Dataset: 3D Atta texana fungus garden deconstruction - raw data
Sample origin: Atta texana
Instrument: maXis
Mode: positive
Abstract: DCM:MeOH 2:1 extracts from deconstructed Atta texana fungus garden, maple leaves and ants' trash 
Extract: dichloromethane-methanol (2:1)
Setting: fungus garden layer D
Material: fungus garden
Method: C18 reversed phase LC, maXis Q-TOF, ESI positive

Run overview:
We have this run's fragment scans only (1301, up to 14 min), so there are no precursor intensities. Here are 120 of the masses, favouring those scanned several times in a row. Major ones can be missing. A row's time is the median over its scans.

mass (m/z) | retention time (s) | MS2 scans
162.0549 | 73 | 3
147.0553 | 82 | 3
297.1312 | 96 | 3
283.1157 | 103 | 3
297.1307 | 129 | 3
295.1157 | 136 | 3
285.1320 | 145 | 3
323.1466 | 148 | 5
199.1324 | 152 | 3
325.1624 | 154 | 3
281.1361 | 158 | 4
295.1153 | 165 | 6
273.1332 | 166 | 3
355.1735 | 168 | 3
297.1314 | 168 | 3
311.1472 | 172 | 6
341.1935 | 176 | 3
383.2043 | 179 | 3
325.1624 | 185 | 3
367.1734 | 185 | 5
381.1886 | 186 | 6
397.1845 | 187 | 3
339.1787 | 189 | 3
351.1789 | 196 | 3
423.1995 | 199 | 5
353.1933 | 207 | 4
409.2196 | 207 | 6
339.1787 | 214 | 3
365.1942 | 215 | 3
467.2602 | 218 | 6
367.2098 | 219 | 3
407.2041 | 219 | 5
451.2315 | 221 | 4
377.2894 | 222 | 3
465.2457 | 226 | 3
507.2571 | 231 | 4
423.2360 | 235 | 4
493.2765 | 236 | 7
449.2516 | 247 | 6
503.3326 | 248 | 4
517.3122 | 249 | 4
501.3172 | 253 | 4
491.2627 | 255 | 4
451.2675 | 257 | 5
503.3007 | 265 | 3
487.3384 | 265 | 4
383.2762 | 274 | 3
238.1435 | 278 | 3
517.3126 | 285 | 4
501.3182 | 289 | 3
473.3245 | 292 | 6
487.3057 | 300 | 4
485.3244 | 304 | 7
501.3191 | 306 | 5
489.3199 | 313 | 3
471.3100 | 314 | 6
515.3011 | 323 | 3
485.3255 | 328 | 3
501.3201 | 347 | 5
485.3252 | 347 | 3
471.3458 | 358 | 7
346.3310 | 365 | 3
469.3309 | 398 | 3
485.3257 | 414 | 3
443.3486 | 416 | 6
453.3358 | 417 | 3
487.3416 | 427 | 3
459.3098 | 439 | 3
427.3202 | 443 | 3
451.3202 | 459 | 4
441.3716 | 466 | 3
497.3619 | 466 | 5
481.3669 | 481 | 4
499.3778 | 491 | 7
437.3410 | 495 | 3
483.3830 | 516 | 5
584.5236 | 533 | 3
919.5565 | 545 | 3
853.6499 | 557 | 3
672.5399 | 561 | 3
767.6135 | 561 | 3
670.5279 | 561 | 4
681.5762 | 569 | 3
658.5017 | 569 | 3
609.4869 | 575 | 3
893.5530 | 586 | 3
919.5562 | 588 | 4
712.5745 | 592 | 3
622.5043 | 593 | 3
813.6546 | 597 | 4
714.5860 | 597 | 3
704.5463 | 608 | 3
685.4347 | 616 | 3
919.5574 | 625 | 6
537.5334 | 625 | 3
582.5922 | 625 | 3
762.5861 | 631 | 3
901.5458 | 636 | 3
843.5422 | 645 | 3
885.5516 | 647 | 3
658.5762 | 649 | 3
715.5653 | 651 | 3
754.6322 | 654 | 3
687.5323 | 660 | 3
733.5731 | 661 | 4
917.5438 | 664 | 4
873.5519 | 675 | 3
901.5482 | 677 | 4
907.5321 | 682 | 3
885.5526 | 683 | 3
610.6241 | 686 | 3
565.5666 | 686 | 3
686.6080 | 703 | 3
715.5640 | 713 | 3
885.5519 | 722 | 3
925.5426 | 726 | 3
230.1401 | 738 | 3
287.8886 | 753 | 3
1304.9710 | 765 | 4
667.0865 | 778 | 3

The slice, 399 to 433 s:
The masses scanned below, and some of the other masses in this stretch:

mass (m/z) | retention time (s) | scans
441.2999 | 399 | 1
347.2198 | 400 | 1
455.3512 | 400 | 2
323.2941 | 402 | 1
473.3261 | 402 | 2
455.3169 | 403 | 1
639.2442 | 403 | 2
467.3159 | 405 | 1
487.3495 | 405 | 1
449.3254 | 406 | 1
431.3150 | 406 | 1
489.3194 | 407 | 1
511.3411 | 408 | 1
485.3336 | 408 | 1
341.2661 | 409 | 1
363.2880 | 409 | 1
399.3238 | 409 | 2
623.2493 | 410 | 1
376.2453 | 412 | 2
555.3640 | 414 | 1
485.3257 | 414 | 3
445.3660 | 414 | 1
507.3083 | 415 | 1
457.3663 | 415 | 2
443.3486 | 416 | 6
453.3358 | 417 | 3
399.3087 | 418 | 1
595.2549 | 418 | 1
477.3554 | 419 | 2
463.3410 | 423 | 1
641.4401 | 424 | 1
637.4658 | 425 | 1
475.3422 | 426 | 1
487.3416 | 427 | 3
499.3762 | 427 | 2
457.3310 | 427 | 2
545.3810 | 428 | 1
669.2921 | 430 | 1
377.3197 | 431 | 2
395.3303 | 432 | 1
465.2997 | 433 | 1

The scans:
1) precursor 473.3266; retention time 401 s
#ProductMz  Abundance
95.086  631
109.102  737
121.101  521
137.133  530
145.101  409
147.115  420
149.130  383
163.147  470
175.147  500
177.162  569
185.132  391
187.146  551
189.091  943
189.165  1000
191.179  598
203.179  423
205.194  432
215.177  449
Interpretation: Composition C29H45O5+; not identified further. A better scan would help confirm this. (p = 0.93).
Assigned peaks:
95.086 = C7H11+
163.147 = C12H19+
185.132 = C14H17+
189.091 = C12H13O2+
189.165 = C14H21+
191.179 = C14H23+
203.179 = C15H23+

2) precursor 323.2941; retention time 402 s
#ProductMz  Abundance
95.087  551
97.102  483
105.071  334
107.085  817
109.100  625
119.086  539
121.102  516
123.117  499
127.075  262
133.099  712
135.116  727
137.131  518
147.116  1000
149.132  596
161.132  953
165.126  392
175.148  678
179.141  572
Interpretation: Ion C21H39O2+, likely [M+H]+ of C21H38O2; structure open. (p = 0.80).
Assigned peaks:
97.102 = C7H13+
107.085 = C8H11+
109.100 = C8H13+
119.086 = C9H11+
123.117 = C9H15+
127.075 = C7H11O2+
147.116 = C11H15+
149.132 = C11H17+
161.132 = C12H17+
165.126 = C11H17O+
175.148 = C13H19+

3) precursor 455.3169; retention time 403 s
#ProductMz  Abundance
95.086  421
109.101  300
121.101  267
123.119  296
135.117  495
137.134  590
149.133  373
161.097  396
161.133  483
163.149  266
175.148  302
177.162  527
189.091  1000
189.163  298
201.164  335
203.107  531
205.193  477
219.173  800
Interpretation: Ion formula probably C29H43O4+. A better scan would help confirm this. (p = 0.78).
Assigned peaks:
95.086 = C7H11+
109.101 = C8H13+
149.133 = C11H17+
161.133 = C12H17+
163.149 = C12H19+
175.148 = C13H19+
189.091 = C12H13O2+
189.163 = C14H21+
201.164 = C15H21+
203.107 = C13H15O2+
219.173 = C15H23O+

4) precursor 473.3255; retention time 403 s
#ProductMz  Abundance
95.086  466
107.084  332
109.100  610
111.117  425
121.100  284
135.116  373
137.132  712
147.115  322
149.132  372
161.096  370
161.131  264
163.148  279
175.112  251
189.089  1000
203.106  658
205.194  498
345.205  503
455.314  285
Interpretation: Ion formula probably C29H45O5+. (p = 0.65).
Assigned peaks:
95.086 = C7H11+
109.100 = C8H13+
111.117 = C8H15+
137.132 = C10H17+
149.132 = C11H17+
161.096 = C11H13O+
163.148 = C12H19+
175.112 = C12H15O+
203.106 = C13H15O2+
205.194 = C15H25+
345.205 = C21H29O4+
455.314 = C29H43O4+ loss of H2O

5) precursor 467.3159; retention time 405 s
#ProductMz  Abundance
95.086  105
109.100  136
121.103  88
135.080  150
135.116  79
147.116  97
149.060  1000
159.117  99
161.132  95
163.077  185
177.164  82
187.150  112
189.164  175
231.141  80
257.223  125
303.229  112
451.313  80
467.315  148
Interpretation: Ion formula probably C30H43O4+. A better scan would help confirm this. (p = 0.85).
Assigned peaks:
95.086 = C7H11+
135.080 = C9H11O+
147.116 = C11H15+
149.060 = C9H9O2+
159.117 = C12H15+
161.132 = C12H17+
177.164 = C13H21+
189.164 = C14H21+
467.315 = C30H43O4+ (precursor)

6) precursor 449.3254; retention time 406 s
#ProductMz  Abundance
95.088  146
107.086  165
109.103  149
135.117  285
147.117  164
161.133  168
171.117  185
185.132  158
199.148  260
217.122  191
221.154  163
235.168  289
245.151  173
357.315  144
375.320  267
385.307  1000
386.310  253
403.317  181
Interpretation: Ion formula probably C27H45O5+. A better scan would help confirm this.

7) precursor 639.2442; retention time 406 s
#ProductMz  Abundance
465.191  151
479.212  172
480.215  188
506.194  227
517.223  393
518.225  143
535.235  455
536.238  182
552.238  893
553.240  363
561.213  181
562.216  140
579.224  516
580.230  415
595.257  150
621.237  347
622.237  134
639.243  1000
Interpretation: Ion C35H35N4O8+, likely [M+H]+ of C35H34N4O8; structure open. (p = 0.96).
Assigned peaks:
480.215 = C31H30NO4+
535.235 = C32H31N4O4+
552.238 = C34H34NO6+ loss of CHN3O2
561.213 = C33H29N4O5+ loss of C2H6O3
562.216 = C30H32N3O8+ loss of C5H3N
579.224 = C33H31N4O6+ loss of C2H4O2
595.257 = C34H35N4O6+ loss of CO2
639.243 = C35H35N4O8+ (precursor)

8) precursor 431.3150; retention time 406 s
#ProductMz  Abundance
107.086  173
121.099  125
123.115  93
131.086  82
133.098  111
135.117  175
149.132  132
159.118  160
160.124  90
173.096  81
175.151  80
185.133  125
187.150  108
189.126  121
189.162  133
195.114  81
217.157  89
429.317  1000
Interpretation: Ion formula probably C27H43O4+.

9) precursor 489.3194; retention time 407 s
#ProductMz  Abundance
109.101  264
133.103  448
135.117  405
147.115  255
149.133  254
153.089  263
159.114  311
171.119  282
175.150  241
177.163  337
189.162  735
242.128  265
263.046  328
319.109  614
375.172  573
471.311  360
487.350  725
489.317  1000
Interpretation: Fragments with one fitting formula: 109.101 C8H13+. No formula scored well. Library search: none.

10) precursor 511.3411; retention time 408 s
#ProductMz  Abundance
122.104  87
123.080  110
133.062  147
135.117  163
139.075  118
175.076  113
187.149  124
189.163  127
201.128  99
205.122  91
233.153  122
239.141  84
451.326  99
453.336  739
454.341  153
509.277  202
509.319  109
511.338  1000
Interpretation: Ion formula probably C32H47O5+. A better scan would help confirm this. (p = 0.82).
Assigned peaks:
123.080 = C8H11O+
139.075 = C8H11O2+
175.076 = C11H11O2+
189.163 = C14H21+
201.128 = C14H17O+
205.122 = C13H17O2+
233.153 = C15H21O2+
453.336 = C30H45O3+ loss of C2H2O2
511.338 = C32H47O5+ (precursor)

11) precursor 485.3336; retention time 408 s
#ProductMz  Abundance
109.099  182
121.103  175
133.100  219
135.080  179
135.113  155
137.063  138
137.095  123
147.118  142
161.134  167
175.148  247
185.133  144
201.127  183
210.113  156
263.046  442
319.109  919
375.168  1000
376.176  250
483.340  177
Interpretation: Fragments with one fitting formula: 147.118 C11H15+. No formula scored well. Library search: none.

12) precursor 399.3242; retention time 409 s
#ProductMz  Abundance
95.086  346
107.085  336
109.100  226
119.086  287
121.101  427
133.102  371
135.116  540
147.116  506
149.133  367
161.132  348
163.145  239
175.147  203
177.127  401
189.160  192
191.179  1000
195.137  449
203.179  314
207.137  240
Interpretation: Ion formula probably C27H43O2+. A better scan would help confirm this. (p = 0.76).
Assigned peaks:
95.086 = C7H11+
107.085 = C8H11+
147.116 = C11H15+
149.133 = C11H17+
161.132 = C12H17+
175.147 = C13H19+
177.127 = C12H17O+
191.179 = C14H23+
195.137 = C12H19O2+
203.179 = C15H23+
207.137 = C13H19O2+

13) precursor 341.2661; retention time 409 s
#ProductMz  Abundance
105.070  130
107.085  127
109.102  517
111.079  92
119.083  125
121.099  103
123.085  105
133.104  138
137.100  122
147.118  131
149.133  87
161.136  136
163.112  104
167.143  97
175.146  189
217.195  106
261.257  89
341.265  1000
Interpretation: Fragments with one fitting formula: 107.085 C8H11+, 105.070 C8H9+. No formula scored well. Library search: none.

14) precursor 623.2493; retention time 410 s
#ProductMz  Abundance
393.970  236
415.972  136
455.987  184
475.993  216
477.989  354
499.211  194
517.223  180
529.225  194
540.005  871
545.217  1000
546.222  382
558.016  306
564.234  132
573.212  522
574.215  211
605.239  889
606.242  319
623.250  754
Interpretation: Ion C35H35N4O7+, likely [M+H]+ of C35H34N4O7; structure open. (p = 0.79).
Assigned peaks:
529.225 = C33H29N4O3+ loss of C2H6O4
545.217 = C33H29N4O4+ loss of C2H6O3
564.234 = C33H32N4O5+•
573.212 = C34H29N4O5+
605.239 = C35H33N4O6+ loss of H2O
623.250 = C35H35N4O7+ (precursor)

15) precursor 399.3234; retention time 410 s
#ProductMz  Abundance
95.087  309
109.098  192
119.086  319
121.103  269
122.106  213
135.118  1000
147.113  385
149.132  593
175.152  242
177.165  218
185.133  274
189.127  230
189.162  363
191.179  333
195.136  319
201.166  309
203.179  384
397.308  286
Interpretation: Ion formula probably C27H43O2+. A better scan would help confirm this.

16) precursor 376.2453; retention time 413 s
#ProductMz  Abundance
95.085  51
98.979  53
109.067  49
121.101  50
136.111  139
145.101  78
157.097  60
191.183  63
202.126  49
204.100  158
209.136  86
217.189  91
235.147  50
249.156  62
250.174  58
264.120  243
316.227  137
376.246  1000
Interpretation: Ion formula probably C20H35NNaO4+. A better scan would help confirm this. (p = 0.79).
Assigned peaks:
95.085 = C7H11+
136.111 = C9H14N+
204.100 = C10H15NNaO2+
235.147 = C18H19+
264.120 = C12H19NNaO4+
316.227 = C20H30NO2+
376.246 = C20H35NNaO4+ (precursor)

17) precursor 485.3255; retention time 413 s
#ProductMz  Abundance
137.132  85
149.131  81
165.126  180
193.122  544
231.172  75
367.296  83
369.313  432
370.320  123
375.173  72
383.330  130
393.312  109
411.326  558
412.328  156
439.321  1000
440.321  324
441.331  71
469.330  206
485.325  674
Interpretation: Ion C30H45O5+, likely [M+H]+ of C30H44O5; structure open. (p = 0.89).
Candidates for C30H44O5 [M+H]+, with the chance of each:
CC1(C(=O)O)CCC2(C)CCC3(C)C(=CC(=O)C4C5(C)CCCC(C)(C(=O)O)C5CCC43C)C2C1 (10%)
C=C(C)C1CCC2(C(=O)O)CCC3(C)C(CCC4C5(C)CC(=O)OC(=O)C(C)(C)C5CCC43C)C12 (6%)
other (84%)
Assigned peaks:
137.132 = C10H17+
149.131 = C11H17+
165.126 = C11H17O+
193.122 = C12H17O2+
369.313 = C26H41O+
383.330 = C27H43O+
411.326 = C28H43O2+ loss of C2H2O3
439.321 = C29H43O3+ loss of CH2O2
485.325 = C30H45O5+ (precursor)

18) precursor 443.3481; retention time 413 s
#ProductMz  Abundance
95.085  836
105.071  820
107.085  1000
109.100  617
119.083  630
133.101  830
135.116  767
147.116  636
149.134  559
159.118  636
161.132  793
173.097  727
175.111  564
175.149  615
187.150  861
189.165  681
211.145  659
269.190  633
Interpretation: Ion formula probably C27H48NaO3+. (p = 0.85). Likely class: Steroids and steroid derivatives.
Candidates for C27H48O3 [M+Na]+, with the chance of each:
Cholestane-3,5,6-triol, CC(C)CCCC(C)C1CCC2C3CC(O)C4(O)CC(O)CCC4(C)C3CCC12C (23%)
other (77%)
Assigned peaks:
95.085 = C7H11+
105.071 = C8H9+
107.085 = C8H11+
109.100 = C8H13+
161.132 = C12H17+
173.097 = C12H13O+
175.111 = C12H15O+
175.149 = C13H19+

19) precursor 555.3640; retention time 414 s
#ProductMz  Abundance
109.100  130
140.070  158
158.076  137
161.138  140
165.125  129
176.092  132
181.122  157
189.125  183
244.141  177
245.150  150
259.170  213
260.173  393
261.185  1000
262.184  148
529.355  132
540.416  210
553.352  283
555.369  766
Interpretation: Ion formula probably C32H52NaO6+. (p = 0.57).
Assigned peaks:
109.100 = C8H13+
165.125 = C9H18NaO+
181.122 = C11H17O2+
189.125 = C11H18NaO+
259.170 = C17H23O2+
261.185 = C17H25O2+
555.369 = C32H52NaO6+ (precursor)

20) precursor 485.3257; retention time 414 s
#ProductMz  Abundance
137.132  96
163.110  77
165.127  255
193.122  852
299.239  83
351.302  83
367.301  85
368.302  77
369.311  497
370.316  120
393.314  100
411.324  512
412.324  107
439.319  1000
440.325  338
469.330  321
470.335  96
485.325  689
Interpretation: Ion C30H45O5+, likely [M+H]+ of C30H44O5; structure open. (p = 0.89).
Candidates for C30H44O5 [M+H]+, with the chance of each:
CC1(C(=O)O)CCC2(C)CCC3(C)C(=CC(=O)C4C5(C)CCCC(C)(C(=O)O)C5CCC43C)C2C1 (10%)
C=C(C)C1CCC2(C(=O)O)CCC3(C)C(CCC4C5(C)CC(=O)OC(=O)C(C)(C)C5CCC43C)C12 (6%)
other (84%)
Assigned peaks:
137.132 = C10H17+
165.127 = C11H17O+
193.122 = C12H17O2+
393.314 = C28H41O+ loss of C2H4O4
411.324 = C28H43O2+ loss of C2H2O3
439.319 = C29H43O3+ loss of CH2O2
485.325 = C30H45O5+ (precursor)

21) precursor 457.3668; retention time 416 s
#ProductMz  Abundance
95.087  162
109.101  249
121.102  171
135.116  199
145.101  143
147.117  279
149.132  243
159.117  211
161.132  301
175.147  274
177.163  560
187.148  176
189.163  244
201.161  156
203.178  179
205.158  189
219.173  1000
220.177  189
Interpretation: Composition C30H49O3+; not identified further. A better scan would help confirm this. (p = 0.98).
Assigned peaks:
109.101 = C8H13+
147.117 = C11H15+
149.132 = C11H17+
159.117 = C12H15+
161.132 = C12H17+
175.147 = C13H19+
177.163 = C13H21+
187.148 = C14H19+
189.163 = C14H21+
205.158 = C14H21O+
219.173 = C15H23O+

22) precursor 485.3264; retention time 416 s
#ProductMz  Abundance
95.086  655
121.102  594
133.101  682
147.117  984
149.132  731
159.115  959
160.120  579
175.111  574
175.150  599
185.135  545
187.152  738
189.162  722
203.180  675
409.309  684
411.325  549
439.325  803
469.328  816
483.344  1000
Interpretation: Ion formula probably C30H45O5+.

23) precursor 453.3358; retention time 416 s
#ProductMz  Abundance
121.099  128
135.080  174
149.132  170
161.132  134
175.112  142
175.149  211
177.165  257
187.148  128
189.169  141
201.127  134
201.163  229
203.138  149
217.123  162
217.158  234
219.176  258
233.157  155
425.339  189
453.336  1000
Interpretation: Composition C30H45O3+; not identified further.

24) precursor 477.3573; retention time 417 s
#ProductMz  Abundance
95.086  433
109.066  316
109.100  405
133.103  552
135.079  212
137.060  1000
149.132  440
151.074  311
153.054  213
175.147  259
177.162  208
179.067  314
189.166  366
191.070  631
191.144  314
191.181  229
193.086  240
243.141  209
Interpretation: Composition C29H49O5+; not identified further.

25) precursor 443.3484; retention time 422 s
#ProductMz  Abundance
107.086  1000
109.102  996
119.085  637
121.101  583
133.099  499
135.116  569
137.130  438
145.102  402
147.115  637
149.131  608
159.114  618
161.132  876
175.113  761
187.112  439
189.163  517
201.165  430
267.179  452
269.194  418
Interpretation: Ion formula probably C27H48NaO3+. A better scan would help confirm this. (p = 0.85).
Candidates for C27H48O3 [M+Na]+, with the chance of each:
Cholestane-3,5,6-triol, CC(C)CCCC(C)C1CCC2C3CC(O)C4(O)CC(O)CCC4(C)C3CCC12C (17%)
other (83%)
Assigned peaks:
109.102 = C8H13+
119.085 = C9H11+
161.132 = C12H17+
187.112 = C13H15O+
189.163 = C14H21+
201.165 = C15H21+

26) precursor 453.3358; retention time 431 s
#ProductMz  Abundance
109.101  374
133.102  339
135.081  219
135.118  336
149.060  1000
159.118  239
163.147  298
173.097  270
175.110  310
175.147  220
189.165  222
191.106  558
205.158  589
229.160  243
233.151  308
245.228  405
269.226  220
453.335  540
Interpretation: Ion C30H45O3+, likely [M+H]+ of C30H44O3; structure open. (p = 0.84).
Assigned peaks:
109.101 = C8H13+
135.081 = C9H11O+
149.060 = C9H9O2+
159.118 = C12H15+
163.147 = C12H19+
175.147 = C13H19+
189.165 = C14H21+
191.106 = C12H15O2+
205.158 = C14H21O+
269.226 = C20H29+
453.335 = C30H45O3+ (precursor)

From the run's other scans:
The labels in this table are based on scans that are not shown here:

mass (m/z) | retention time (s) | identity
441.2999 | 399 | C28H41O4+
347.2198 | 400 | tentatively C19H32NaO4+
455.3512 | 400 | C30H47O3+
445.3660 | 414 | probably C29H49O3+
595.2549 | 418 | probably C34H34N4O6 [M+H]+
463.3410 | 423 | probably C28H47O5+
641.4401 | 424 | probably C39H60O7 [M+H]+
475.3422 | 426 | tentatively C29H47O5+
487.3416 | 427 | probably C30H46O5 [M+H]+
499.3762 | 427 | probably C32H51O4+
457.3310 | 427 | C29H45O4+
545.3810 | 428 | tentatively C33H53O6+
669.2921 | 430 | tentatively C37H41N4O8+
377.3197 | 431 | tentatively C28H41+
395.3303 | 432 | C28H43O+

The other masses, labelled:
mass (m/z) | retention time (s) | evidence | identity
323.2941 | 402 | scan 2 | probably C21H38O2 [M+H]+
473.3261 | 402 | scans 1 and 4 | probably C29H45O5+
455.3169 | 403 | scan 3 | tentatively C29H43O4+
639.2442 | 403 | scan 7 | probably C35H34N4O8 [M+H]+
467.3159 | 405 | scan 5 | tentatively C30H43O4+
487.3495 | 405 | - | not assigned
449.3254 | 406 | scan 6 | tentatively C27H45O5+
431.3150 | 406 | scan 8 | tentatively C27H43O4+
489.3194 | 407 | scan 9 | not assigned
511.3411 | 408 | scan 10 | tentatively C32H47O5+
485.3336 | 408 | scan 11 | not assigned
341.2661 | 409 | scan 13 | not assigned
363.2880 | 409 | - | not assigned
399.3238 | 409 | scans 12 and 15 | tentatively C27H43O2+
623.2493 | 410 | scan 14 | probably C35H34N4O7 [M+H]+
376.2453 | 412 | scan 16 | tentatively C20H35NNaO4+
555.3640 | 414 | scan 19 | tentatively C32H52NaO6+
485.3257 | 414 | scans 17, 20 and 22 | probably C30H44O5 [M+H]+
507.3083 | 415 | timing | probably [M+Na]+ of the molecule that gives 485.3257 (C30H44O5)
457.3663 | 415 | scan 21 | probably C30H49O3+
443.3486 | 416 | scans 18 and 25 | tentatively C27H48NaO3+
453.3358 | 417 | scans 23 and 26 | probably C30H44O3 [M+H]+
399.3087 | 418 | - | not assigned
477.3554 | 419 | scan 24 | probably C29H49O5+
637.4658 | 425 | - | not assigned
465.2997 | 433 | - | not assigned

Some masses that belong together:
- At 414 s, 2 masses probably come from one molecule, C30H44O5: 485.3257 [M+H]+ and 507.3083 [M+Na]+.